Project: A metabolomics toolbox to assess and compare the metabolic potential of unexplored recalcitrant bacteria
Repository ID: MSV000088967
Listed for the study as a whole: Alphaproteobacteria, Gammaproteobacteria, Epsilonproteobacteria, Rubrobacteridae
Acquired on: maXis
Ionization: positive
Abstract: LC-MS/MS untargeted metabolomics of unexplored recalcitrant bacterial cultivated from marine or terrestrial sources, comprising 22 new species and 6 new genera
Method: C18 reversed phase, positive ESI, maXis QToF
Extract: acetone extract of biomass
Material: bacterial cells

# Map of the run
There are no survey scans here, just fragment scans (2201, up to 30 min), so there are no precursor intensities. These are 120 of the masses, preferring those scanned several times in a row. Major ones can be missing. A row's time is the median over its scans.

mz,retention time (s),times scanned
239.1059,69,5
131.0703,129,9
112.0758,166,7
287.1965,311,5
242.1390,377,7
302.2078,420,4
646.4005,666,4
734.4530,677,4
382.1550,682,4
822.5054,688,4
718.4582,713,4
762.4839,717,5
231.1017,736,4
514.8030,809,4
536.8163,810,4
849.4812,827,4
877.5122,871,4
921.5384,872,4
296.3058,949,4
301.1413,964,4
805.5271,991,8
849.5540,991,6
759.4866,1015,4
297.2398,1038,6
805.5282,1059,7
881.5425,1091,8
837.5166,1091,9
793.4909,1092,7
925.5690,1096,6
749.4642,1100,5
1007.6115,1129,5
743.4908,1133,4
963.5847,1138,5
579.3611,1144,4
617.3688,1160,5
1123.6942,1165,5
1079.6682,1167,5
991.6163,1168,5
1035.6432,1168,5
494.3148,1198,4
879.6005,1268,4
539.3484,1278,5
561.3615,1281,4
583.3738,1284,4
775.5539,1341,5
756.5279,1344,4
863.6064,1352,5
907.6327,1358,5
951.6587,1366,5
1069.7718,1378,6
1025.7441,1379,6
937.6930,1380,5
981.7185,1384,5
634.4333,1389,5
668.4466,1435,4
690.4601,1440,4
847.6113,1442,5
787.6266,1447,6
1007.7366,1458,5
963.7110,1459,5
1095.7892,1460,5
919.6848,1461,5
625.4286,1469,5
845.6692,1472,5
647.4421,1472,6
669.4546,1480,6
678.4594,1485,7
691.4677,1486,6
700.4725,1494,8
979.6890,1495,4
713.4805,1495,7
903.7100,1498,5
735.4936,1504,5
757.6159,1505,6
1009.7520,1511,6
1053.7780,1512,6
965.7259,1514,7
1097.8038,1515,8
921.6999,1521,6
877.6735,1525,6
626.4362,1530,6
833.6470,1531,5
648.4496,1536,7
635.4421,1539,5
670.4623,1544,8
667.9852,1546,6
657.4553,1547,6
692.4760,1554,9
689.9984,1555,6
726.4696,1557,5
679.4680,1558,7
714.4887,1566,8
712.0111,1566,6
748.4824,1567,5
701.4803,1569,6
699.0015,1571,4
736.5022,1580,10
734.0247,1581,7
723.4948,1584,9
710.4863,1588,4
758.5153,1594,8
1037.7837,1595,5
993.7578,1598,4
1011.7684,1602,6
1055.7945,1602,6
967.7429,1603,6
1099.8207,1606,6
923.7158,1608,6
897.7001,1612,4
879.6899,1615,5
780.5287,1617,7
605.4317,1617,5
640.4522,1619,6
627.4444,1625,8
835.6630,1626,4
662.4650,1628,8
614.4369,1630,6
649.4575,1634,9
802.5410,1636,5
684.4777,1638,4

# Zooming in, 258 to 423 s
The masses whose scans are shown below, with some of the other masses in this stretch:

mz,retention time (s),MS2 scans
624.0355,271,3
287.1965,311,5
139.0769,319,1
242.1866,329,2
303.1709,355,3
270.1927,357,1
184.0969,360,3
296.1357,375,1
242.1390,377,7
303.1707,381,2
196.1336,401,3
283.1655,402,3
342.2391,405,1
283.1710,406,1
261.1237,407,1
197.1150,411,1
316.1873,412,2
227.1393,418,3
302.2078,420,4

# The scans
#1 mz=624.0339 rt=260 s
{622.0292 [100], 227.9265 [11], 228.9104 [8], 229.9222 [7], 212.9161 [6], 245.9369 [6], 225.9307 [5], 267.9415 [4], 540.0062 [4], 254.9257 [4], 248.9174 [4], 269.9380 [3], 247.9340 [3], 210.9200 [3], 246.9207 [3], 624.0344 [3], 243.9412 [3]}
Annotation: Likely inorganic or metal-containing ion.

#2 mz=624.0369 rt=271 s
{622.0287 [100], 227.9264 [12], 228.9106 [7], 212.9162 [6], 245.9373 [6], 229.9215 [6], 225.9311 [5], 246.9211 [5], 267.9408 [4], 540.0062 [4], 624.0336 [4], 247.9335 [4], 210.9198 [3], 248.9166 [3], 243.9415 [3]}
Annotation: Likely inorganic or metal-containing ion.

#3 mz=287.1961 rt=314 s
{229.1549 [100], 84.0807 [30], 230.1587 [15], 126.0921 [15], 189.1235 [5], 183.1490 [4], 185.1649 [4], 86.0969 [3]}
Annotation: Likely formula C14H26N2O4 ([M+H]+, ion C14H27N2O4+).
Fragment ions:
  84.0807 C5H10N+
  126.0921 C7H12NO+
  183.1490 C10H19N2O+
  189.1235 C8H17N2O3+ loss of C6H10O
  229.1549 C11H21N2O3+ loss of C3H6O

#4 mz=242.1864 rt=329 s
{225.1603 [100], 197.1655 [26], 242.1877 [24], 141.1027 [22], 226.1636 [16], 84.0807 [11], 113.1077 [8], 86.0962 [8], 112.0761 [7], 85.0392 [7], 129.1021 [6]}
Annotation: Likely formula C12H23N3O2 ([M+H]+, ion C12H24N3O2+).
Possible structures for C12H23N3O2 [M+H]+ (probability):
  3-(4-aminobutyl)-6-(2-methylpropyl)piperazine-2,5-dione, CC(C)CC1NC(=O)C(CCCCN)NC1=O (0.40)
  3-(4-aminobutyl)-6-[(2S)-butan-2-yl]piperazine-2,5-dione, CCC(C)C1NC(=O)C(CCCCN)NC1=O (in silico) (0.10)
  not listed (0.50)
Fragment ions:
  84.0807 C5H10N+
  85.0392 C3H5N2O+
  86.0962 C5H12N+
  112.0761 C6H10NO+
  113.1077 C6H13N2+
  129.1021 C6H13N2O+
  141.1027 C7H13N2O+
  197.1655 C11H21N2O+ loss of CH3NO
  225.1603 C12H21N2O2+ loss of NH3
  242.1877 precursor

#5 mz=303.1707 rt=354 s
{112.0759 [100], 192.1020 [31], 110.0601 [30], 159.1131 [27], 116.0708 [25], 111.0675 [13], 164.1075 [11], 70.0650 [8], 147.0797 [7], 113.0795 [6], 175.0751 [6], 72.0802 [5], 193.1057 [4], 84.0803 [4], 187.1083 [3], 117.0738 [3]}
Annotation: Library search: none. Tentative formulas, best first: C17H23N2O3+, score 0.68. The first would be C17H22N2O3 as [M+H]+. If C17H23N2O3+: assigned ions: 192.1020 C11H14NO2+, 175.0751 C11H11O2+, 164.1075 C10H14NO+, 159.1131 C7H15N2O2+, 147.0797 C10H11O+, 116.0708 C5H10NO2+, 112.0759 C6H10NO+, 110.0601 C6H8NO+, 72.0802 C4H10N+, 70.0650 C4H8N+.

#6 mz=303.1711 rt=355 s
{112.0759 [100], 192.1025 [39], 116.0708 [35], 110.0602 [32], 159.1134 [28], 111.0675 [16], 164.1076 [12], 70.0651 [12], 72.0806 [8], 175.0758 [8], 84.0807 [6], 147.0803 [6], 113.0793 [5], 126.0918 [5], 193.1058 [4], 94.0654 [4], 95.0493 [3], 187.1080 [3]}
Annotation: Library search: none. Tentative formulas, best first: C17H23N2O3+, score 0.42. Low-mass fragments fit 164.1076 C10H14NO+, 159.1134 C7H15N2O2+, 116.0708 C5H10NO2+, 112.0759 C6H10NO+, 110.0602 C6H8NO+, 84.0807 C5H10N+, 72.0806 C4H10N+, 70.0651 C4H8N+.

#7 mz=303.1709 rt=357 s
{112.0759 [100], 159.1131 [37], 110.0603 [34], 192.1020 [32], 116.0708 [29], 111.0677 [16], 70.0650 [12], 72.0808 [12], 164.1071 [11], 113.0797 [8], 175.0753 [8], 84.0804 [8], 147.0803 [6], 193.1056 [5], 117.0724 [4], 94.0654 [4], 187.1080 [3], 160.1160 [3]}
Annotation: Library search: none. Tentative formulas, best first: C17H23N2O3+, score 0.84. The first would be C17H22N2O3 as [M+H]+. If C17H23N2O3+: assigned ions: 192.1020 C11H14NO2+, 175.0753 C11H11O2+, 164.1071 C10H14NO+, 159.1131 C7H15N2O2+, 147.0803 C10H11O+, 116.0708 C5H10NO2+, 112.0759 C6H10NO+, 110.0603 C6H8NO+, 84.0804 C5H10N+, 72.0808 C4H10N+, 70.0650 C4H8N+.

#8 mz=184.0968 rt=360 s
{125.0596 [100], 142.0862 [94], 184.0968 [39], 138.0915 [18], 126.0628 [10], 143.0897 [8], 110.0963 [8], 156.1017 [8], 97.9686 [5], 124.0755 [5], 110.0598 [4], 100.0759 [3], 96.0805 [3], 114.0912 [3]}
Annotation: Likely formula C9H13NO3 ([M+H]+, ion C9H14NO3+).
Fragment ions:
  110.0963 C7H12N+ loss of C2H2O3
  124.0755 C7H10NO+ loss of C2H4O2
  125.0596 C7H9O2+ loss of C2H5NO
  138.0915 C8H12NO+ loss of CH2O2
  142.0862 C7H12NO2+ loss of C2H2O
  156.1017 C8H14NO2+ loss of CO
  184.0968 precursor

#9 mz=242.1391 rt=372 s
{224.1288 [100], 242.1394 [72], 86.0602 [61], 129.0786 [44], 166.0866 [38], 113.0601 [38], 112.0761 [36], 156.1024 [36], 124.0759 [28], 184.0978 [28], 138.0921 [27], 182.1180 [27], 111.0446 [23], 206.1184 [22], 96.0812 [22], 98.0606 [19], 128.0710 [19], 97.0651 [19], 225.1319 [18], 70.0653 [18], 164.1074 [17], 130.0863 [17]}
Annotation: [M+H]+ of C12H19NO4; best candidate, uncertain: 3-(2,5-dioxohexan-3-ylamino)hexane-2,5-dione, CC(=O)CC(NC(CC(C)=O)C(C)=O)C(C)=O.
Possible structures for C12H19NO4 [M+H]+ (probability):
  3-(2,5-dioxohexan-3-ylamino)hexane-2,5-dione, CC(=O)CC(NC(CC(C)=O)C(C)=O)C(C)=O (0.51)
  not listed (0.49)
Fragment ions:
  70.0653 C4H8N+
  86.0602 C4H8NO+
  96.0812 C6H10N+
  97.0651 C6H9O+
  98.0606 C5H8NO+
  111.0446 C6H7O2+
  112.0761 C6H10NO+
  113.0601 C6H9O2+
  124.0759 C7H10NO+
  128.0710 C6H10NO2+
  130.0863 C6H12NO2+
  138.0921 C8H12NO+
  156.1024 C8H14NO2+ loss of C4H6O2
  164.1074 C10H14NO+ loss of C2H6O3
  166.0866 C9H12NO2+ loss of C3H8O2
  182.1180 C10H16NO2+ loss of C2H4O2
  184.0978 C9H14NO3+ loss of C3H6O
  206.1184 C12H16NO2+ loss of 2 H2O
  224.1288 C12H18NO3+ loss of H2O
  242.1394 precursor

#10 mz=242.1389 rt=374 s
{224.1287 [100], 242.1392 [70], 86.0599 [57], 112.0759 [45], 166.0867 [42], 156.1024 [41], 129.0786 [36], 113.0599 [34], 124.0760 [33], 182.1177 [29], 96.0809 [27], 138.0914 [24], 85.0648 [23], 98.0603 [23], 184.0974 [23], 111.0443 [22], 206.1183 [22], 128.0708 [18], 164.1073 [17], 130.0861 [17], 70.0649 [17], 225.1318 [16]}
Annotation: [M+H]+ of C12H19NO4; best candidate, uncertain: 3-(2,5-dioxohexan-3-ylamino)hexane-2,5-dione, CC(=O)CC(NC(CC(C)=O)C(C)=O)C(C)=O.
Possible structures for C12H19NO4 [M+H]+ (probability):
  3-(2,5-dioxohexan-3-ylamino)hexane-2,5-dione, CC(=O)CC(NC(CC(C)=O)C(C)=O)C(C)=O (0.51)
  not listed (0.49)
Fragment ions:
  70.0649 C4H8N+
  85.0648 C5H9O+
  86.0599 C4H8NO+
  96.0809 C6H10N+
  98.0603 C5H8NO+
  111.0443 C6H7O2+
  112.0759 C6H10NO+
  113.0599 C6H9O2+
  124.0760 C7H10NO+
  128.0708 C6H10NO2+
  130.0861 C6H12NO2+
  138.0914 C8H12NO+
  156.1024 C8H14NO2+ loss of C4H6O2
  164.1073 C10H14NO+ loss of C2H6O3
  166.0867 C9H12NO2+ loss of C3H8O2
  182.1177 C10H16NO2+ loss of C2H4O2
  184.0974 C9H14NO3+ loss of C3H6O
  206.1183 C12H16NO2+ loss of 2 H2O
  224.1287 C12H18NO3+ loss of H2O
  242.1392 precursor

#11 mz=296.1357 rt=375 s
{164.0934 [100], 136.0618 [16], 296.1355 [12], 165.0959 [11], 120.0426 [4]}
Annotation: Likely formula C12H17N5O4 ([M+H]+, ion C12H18N5O4+).
Possible structures for C12H17N5O4 [M+H]+ (probability):
  n6-ethyladenosine, CCNc1ncnc2c1ncn2C1OC(CO)C(O)C1O (0.38)
  not listed (0.62)
Fragment ions:
  136.0618 C5H6N5+
  164.0934 C7H10N5+
  296.1355 precursor

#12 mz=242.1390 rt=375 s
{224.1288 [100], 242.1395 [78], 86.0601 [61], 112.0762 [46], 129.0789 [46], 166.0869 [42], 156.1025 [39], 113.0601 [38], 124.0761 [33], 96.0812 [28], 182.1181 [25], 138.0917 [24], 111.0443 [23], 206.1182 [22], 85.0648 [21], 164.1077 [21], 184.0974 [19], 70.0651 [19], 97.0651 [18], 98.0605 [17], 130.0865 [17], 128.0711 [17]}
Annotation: [M+H]+ of C12H19NO4; best candidate, uncertain: 3-(2,5-dioxohexan-3-ylamino)hexane-2,5-dione, CC(=O)CC(NC(CC(C)=O)C(C)=O)C(C)=O.
Possible structures for C12H19NO4 [M+H]+ (probability):
  3-(2,5-dioxohexan-3-ylamino)hexane-2,5-dione, CC(=O)CC(NC(CC(C)=O)C(C)=O)C(C)=O (0.51)
  not listed (0.49)
Fragment ions:
  70.0651 C4H8N+
  85.0648 C5H9O+
  86.0601 C4H8NO+
  96.0812 C6H10N+
  97.0651 C6H9O+
  98.0605 C5H8NO+
  111.0443 C6H7O2+
  112.0762 C6H10NO+
  113.0601 C6H9O2+
  124.0761 C7H10NO+
  128.0711 C6H10NO2+
  130.0865 C6H12NO2+
  138.0917 C8H12NO+
  156.1025 C8H14NO2+ loss of C4H6O2
  164.1077 C10H14NO+ loss of C2H6O3
  166.0869 C9H12NO2+ loss of C3H8O2
  182.1181 C10H16NO2+ loss of C2H4O2
  184.0974 C9H14NO3+ loss of C3H6O
  206.1182 C12H16NO2+ loss of 2 H2O
  224.1288 C12H18NO3+ loss of H2O
  242.1395 precursor

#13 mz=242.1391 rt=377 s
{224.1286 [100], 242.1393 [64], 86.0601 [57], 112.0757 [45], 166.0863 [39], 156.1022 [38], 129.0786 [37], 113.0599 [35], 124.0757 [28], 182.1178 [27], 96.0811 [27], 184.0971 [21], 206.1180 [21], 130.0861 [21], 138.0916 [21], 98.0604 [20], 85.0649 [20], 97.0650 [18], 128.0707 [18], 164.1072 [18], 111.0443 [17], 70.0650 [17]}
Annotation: [M+H]+ of C12H19NO4; best candidate, uncertain: 3-(2,5-dioxohexan-3-ylamino)hexane-2,5-dione, CC(=O)CC(NC(CC(C)=O)C(C)=O)C(C)=O.
Possible structures for C12H19NO4 [M+H]+ (probability):
  3-(2,5-dioxohexan-3-ylamino)hexane-2,5-dione, CC(=O)CC(NC(CC(C)=O)C(C)=O)C(C)=O (0.51)
  not listed (0.49)
Fragment ions:
  70.0650 C4H8N+
  85.0649 C5H9O+
  86.0601 C4H8NO+
  96.0811 C6H10N+
  97.0650 C6H9O+
  98.0604 C5H8NO+
  111.0443 C6H7O2+
  112.0757 C6H10NO+
  113.0599 C6H9O2+
  124.0757 C7H10NO+
  128.0707 C6H10NO2+
  130.0861 C6H12NO2+
  138.0916 C8H12NO+
  156.1022 C8H14NO2+ loss of C4H6O2
  164.1072 C10H14NO+ loss of C2H6O3
  166.0863 C9H12NO2+ loss of C3H8O2
  182.1178 C10H16NO2+ loss of C2H4O2
  184.0971 C9H14NO3+ loss of C3H6O
  206.1180 C12H16NO2+ loss of 2 H2O
  224.1286 C12H18NO3+ loss of H2O
  242.1393 precursor

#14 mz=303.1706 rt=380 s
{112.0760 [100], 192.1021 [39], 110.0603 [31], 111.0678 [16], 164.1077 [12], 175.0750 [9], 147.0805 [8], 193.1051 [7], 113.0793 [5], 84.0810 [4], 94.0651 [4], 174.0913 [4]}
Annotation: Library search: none. Tentative formulas, best first: C17H23N2O3+, score 0.90. The first would be C17H22N2O3 as [M+H]+. If C17H23N2O3+: peaks explained: 192.1021 C11H14NO2+, 175.0750 C11H11O2+, 164.1077 C10H14NO+, 147.0805 C10H11O+, 112.0760 C6H10NO+, 110.0603 C6H8NO+, 94.0651 C6H8N+, 84.0810 C5H10N+.

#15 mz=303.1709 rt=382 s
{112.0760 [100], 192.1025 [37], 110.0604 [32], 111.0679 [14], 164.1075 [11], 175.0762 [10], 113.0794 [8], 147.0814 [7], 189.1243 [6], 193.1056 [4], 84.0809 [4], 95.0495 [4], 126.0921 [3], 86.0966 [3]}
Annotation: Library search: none. Tentative formulas, best first: C17H23N2O3+, score 0.60. The first would be C17H22N2O3 as [M+H]+. If C17H23N2O3+: peaks explained: 192.1025 C11H14NO2+, 189.1243 C8H17N2O3+, 175.0762 C11H11O2+, 164.1075 C10H14NO+, 147.0814 C10H11O+, 112.0760 C6H10NO+, 110.0604 C6H8NO+, 84.0809 C5H10N+.

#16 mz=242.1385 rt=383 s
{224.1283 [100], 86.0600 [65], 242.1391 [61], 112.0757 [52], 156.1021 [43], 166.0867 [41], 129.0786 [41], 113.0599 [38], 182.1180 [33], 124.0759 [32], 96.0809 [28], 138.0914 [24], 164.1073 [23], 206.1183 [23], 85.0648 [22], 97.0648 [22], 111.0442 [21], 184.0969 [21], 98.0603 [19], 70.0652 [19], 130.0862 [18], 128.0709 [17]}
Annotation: [M+H]+ of C12H19NO4; best candidate, uncertain: 3-(2,5-dioxohexan-3-ylamino)hexane-2,5-dione, CC(=O)CC(NC(CC(C)=O)C(C)=O)C(C)=O.
Possible structures for C12H19NO4 [M+H]+ (probability):
  3-(2,5-dioxohexan-3-ylamino)hexane-2,5-dione, CC(=O)CC(NC(CC(C)=O)C(C)=O)C(C)=O (0.51)
  not listed (0.49)
Fragment ions:
  70.0652 C4H8N+
  85.0648 C5H9O+
  86.0600 C4H8NO+
  96.0809 C6H10N+
  97.0648 C6H9O+
  98.0603 C5H8NO+
  111.0442 C6H7O2+
  112.0757 C6H10NO+
  113.0599 C6H9O2+
  124.0759 C7H10NO+
  128.0709 C6H10NO2+
  130.0862 C6H12NO2+
  138.0914 C8H12NO+
  156.1021 C8H14NO2+ loss of C4H6O2
  164.1073 C10H14NO+ loss of C2H6O3
  166.0867 C9H12NO2+ loss of C3H8O2
  182.1180 C10H16NO2+ loss of C2H4O2
  184.0969 C9H14NO3+ loss of C3H6O
  206.1183 C12H16NO2+ loss of 2 H2O
  224.1283 C12H18NO3+ loss of H2O
  242.1391 precursor

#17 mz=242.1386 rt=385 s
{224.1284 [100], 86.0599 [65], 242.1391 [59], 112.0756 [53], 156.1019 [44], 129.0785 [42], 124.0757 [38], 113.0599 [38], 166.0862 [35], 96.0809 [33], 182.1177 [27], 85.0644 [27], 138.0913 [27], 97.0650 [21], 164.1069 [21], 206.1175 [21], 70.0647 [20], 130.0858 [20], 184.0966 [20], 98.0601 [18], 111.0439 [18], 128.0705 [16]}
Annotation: [M+H]+ of C12H19NO4; best candidate, uncertain: 3-(2,5-dioxohexan-3-ylamino)hexane-2,5-dione, CC(=O)CC(NC(CC(C)=O)C(C)=O)C(C)=O.
Possible structures for C12H19NO4 [M+H]+ (probability):
  3-(2,5-dioxohexan-3-ylamino)hexane-2,5-dione, CC(=O)CC(NC(CC(C)=O)C(C)=O)C(C)=O (0.51)
  not listed (0.49)
Fragment ions:
  70.0647 C4H8N+
  85.0644 C5H9O+
  86.0599 C4H8NO+
  96.0809 C6H10N+
  97.0650 C6H9O+
  98.0601 C5H8NO+
  111.0439 C6H7O2+
  112.0756 C6H10NO+
  113.0599 C6H9O2+
  124.0757 C7H10NO+
  128.0705 C6H10NO2+
  130.0858 C6H12NO2+
  138.0913 C8H12NO+
  156.1019 C8H14NO2+ loss of C4H6O2
  164.1069 C10H14NO+ loss of C2H6O3
  166.0862 C9H12NO2+ loss of C3H8O2
  182.1177 C10H16NO2+ loss of C2H4O2
  184.0966 C9H14NO3+ loss of C3H6O
  206.1175 C12H16NO2+ loss of 2 H2O
  224.1284 C12H18NO3+ loss of H2O
  242.1391 precursor

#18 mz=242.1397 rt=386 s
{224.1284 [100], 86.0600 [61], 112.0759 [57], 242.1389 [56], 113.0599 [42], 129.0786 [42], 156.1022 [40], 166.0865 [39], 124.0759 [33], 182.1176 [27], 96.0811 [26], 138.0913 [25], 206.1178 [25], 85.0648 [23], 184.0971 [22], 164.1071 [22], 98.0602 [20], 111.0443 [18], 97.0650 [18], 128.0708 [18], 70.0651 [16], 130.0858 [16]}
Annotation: [M+H]+ of C12H19NO4; best candidate, uncertain: 3-(2,5-dioxohexan-3-ylamino)hexane-2,5-dione, CC(=O)CC(NC(CC(C)=O)C(C)=O)C(C)=O.
Possible structures for C12H19NO4 [M+H]+ (probability):
  3-(2,5-dioxohexan-3-ylamino)hexane-2,5-dione, CC(=O)CC(NC(CC(C)=O)C(C)=O)C(C)=O (0.51)
  not listed (0.49)
Fragment ions:
  70.0651 C4H8N+
  85.0648 C5H9O+
  86.0600 C4H8NO+
  96.0811 C6H10N+
  97.0650 C6H9O+
  98.0602 C5H8NO+
  111.0443 C6H7O2+
  112.0759 C6H10NO+
  113.0599 C6H9O2+
  124.0759 C7H10NO+
  128.0708 C6H10NO2+
  130.0858 C6H12NO2+
  138.0913 C8H12NO+
  156.1022 C8H14NO2+ loss of C4H6O2
  164.1071 C10H14NO+ loss of C2H6O3
  166.0865 C9H12NO2+ loss of C3H8O2
  182.1176 C10H16NO2+ loss of C2H4O2
  184.0971 C9H14NO3+ loss of C3H6O
  206.1178 C12H16NO2+ loss of 2 H2O
  224.1284 C12H18NO3+ loss of H2O
  242.1389 precursor

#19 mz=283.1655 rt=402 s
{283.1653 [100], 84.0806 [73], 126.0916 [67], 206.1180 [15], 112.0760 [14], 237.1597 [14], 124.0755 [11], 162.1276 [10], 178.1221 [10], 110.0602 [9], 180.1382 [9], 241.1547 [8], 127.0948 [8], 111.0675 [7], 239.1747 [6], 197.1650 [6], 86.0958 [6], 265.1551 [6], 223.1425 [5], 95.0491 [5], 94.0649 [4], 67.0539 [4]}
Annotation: Composition C14H23N2O4+; not identified further.
Fragment ions:
  67.0539 C5H7+
  84.0806 C5H10N+
  86.0958 C5H12N+
  94.0649 C6H8N+
  95.0491 C6H7O+
  110.0602 C6H8NO+
  112.0760 C6H10NO+
  124.0755 C7H10NO+
  126.0916 C7H12NO+
  162.1276 C11H16N+
  178.1221 C11H16NO+
  180.1382 C11H18NO+
  197.1650 C11H21N2O+ loss of C3H2O3
  206.1180 C12H16NO2+ loss of C2H7NO2
  237.1597 C13H21N2O2+ loss of CH2O2
  239.1747 C13H23N2O2+ loss of CO2
  241.1547 C12H21N2O3+ loss of C2H2O
  265.1551 C14H21N2O3+ loss of H2O
  283.1653 precursor

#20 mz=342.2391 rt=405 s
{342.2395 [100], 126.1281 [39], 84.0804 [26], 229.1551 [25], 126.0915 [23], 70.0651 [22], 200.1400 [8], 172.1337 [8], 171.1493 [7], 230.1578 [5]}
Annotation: Ion formula probably C17H32N3O4+.
Possible structures for C17H31N3O4 [M+H]+ (probability):
  diprotin A, CCC(C)C(N)C(=O)N1CCCC1C(=O)NC(C(=O)O)C(C)CC (0.16)
  not listed (0.84)
Fragment ions:
  70.0651 C4H8N+
  84.0804 C5H10N+
  126.0915 C7H12NO+
  126.1281 C8H16N+
  171.1493 C9H19N2O+
  172.1337 C9H18NO2+
  200.1400 C9H18N3O2+
  229.1551 C11H21N2O3+
  342.2395 precursor

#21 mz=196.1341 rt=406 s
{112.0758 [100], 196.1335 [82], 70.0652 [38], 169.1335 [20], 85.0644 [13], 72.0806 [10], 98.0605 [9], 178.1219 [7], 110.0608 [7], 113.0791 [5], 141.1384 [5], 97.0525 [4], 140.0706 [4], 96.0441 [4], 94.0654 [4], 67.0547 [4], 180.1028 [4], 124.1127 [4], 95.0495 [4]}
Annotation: Composition C11H18NO2+; not identified further.
Fragment ions:
  70.0652 C4H8N+
  72.0806 C4H10N+
  85.0644 C5H9O+
  98.0605 C5H8NO+ loss of C6H10O
  110.0608 C6H8NO+ loss of C5H10O
  112.0758 C6H10NO+ loss of C5H8O
  178.1219 C11H16NO+ loss of H2O
  196.1335 precursor

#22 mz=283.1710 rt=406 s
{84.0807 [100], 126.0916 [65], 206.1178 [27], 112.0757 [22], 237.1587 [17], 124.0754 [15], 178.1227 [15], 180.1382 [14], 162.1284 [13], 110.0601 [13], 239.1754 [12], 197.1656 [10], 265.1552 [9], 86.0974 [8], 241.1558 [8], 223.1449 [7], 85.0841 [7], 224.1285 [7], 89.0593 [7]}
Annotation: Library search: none. Formula: undetermined. Low-mass fragments fit 162.1284 C11H16N+, 89.0593 C4H9O2+.

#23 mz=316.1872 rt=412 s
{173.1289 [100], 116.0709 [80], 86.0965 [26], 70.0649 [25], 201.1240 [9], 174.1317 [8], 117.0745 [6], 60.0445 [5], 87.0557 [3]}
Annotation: Likely formula C14H25N3O5 ([M+H]+, ion C14H26N3O5+).
Possible structures for C14H25N3O5 [M+H]+ (probability):
  Ser-Ile-Pro, CCC(C)C(NC(=O)C(N)CO)C(=O)N1CCCC1C(=O)O (0.22)
  Ser-Leu-Pro, CC(C)CC(NC(=O)C(N)CO)C(=O)N1CCCC1C(=O)O (0.17)
  not listed (0.61)
Fragment ions:
  60.0445 C2H6NO+
  70.0649 C4H8N+
  86.0965 C5H12N+
  116.0709 C5H10NO2+
  173.1289 C8H17N2O2+
  201.1240 C9H17N2O3+

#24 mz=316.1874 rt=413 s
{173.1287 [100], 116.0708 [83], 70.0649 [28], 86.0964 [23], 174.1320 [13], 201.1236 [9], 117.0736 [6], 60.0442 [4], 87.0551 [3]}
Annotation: Likely formula C14H25N3O5 ([M+H]+, ion C14H26N3O5+).
Possible structures for C14H25N3O5 [M+H]+ (probability):
  Ser-Ile-Pro, CCC(C)C(NC(=O)C(N)CO)C(=O)N1CCCC1C(=O)O (0.22)
  Ser-Leu-Pro, CC(C)CC(NC(=O)C(N)CO)C(=O)N1CCCC1C(=O)O (0.17)
  not listed (0.61)
Fragment ions:
  70.0649 C4H8N+
  86.0964 C5H12N+
  116.0708 C5H10NO2+
  173.1287 C8H17N2O2+
  201.1236 C9H17N2O3+

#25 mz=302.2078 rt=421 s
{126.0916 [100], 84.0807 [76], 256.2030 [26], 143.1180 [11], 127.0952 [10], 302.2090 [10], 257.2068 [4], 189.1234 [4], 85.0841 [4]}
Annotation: Likely formula C14H27N3O4 ([M+H]+, ion C14H28N3O4+). Likely class: Carboxylic acids and derivatives.
Fragment ions:
  84.0807 C5H10N+
  126.0916 C7H12NO+
  143.1180 C7H15N2O+
  256.2030 C13H26N3O2+ loss of CH2O2
  302.2090 precursor

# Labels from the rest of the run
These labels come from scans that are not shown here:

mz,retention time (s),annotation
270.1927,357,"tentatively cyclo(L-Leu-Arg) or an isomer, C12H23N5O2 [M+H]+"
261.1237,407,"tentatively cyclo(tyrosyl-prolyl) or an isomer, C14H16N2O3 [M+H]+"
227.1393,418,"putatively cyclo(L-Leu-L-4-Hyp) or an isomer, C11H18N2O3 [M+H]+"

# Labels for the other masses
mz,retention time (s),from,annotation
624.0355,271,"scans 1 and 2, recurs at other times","probably an inorganic or metal-containing ion (perhaps background, or a peak's tail)"
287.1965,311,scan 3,probably C14H26N2O4 [M+H]+
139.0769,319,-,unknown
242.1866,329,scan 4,probably C12H23N3O2 [M+H]+
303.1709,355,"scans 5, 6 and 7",unknown
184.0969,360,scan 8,probably C9H13NO3 [M+H]+
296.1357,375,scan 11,probably C12H17N5O4 [M+H]+
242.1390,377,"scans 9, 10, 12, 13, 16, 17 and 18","tentatively 3-(2,5-dioxohexan-3-ylamino)hexane-2,5-dione, C12H19NO4 [M+H]+"
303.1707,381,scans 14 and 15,unknown
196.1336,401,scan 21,C11H18NO2+
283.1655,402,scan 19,C14H23N2O4+
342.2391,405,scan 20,tentatively C17H32N3O4+
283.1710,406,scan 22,unknown
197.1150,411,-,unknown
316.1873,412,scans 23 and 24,probably C14H25N3O5 [M+H]+
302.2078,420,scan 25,probably C14H27N3O4 [M+H]+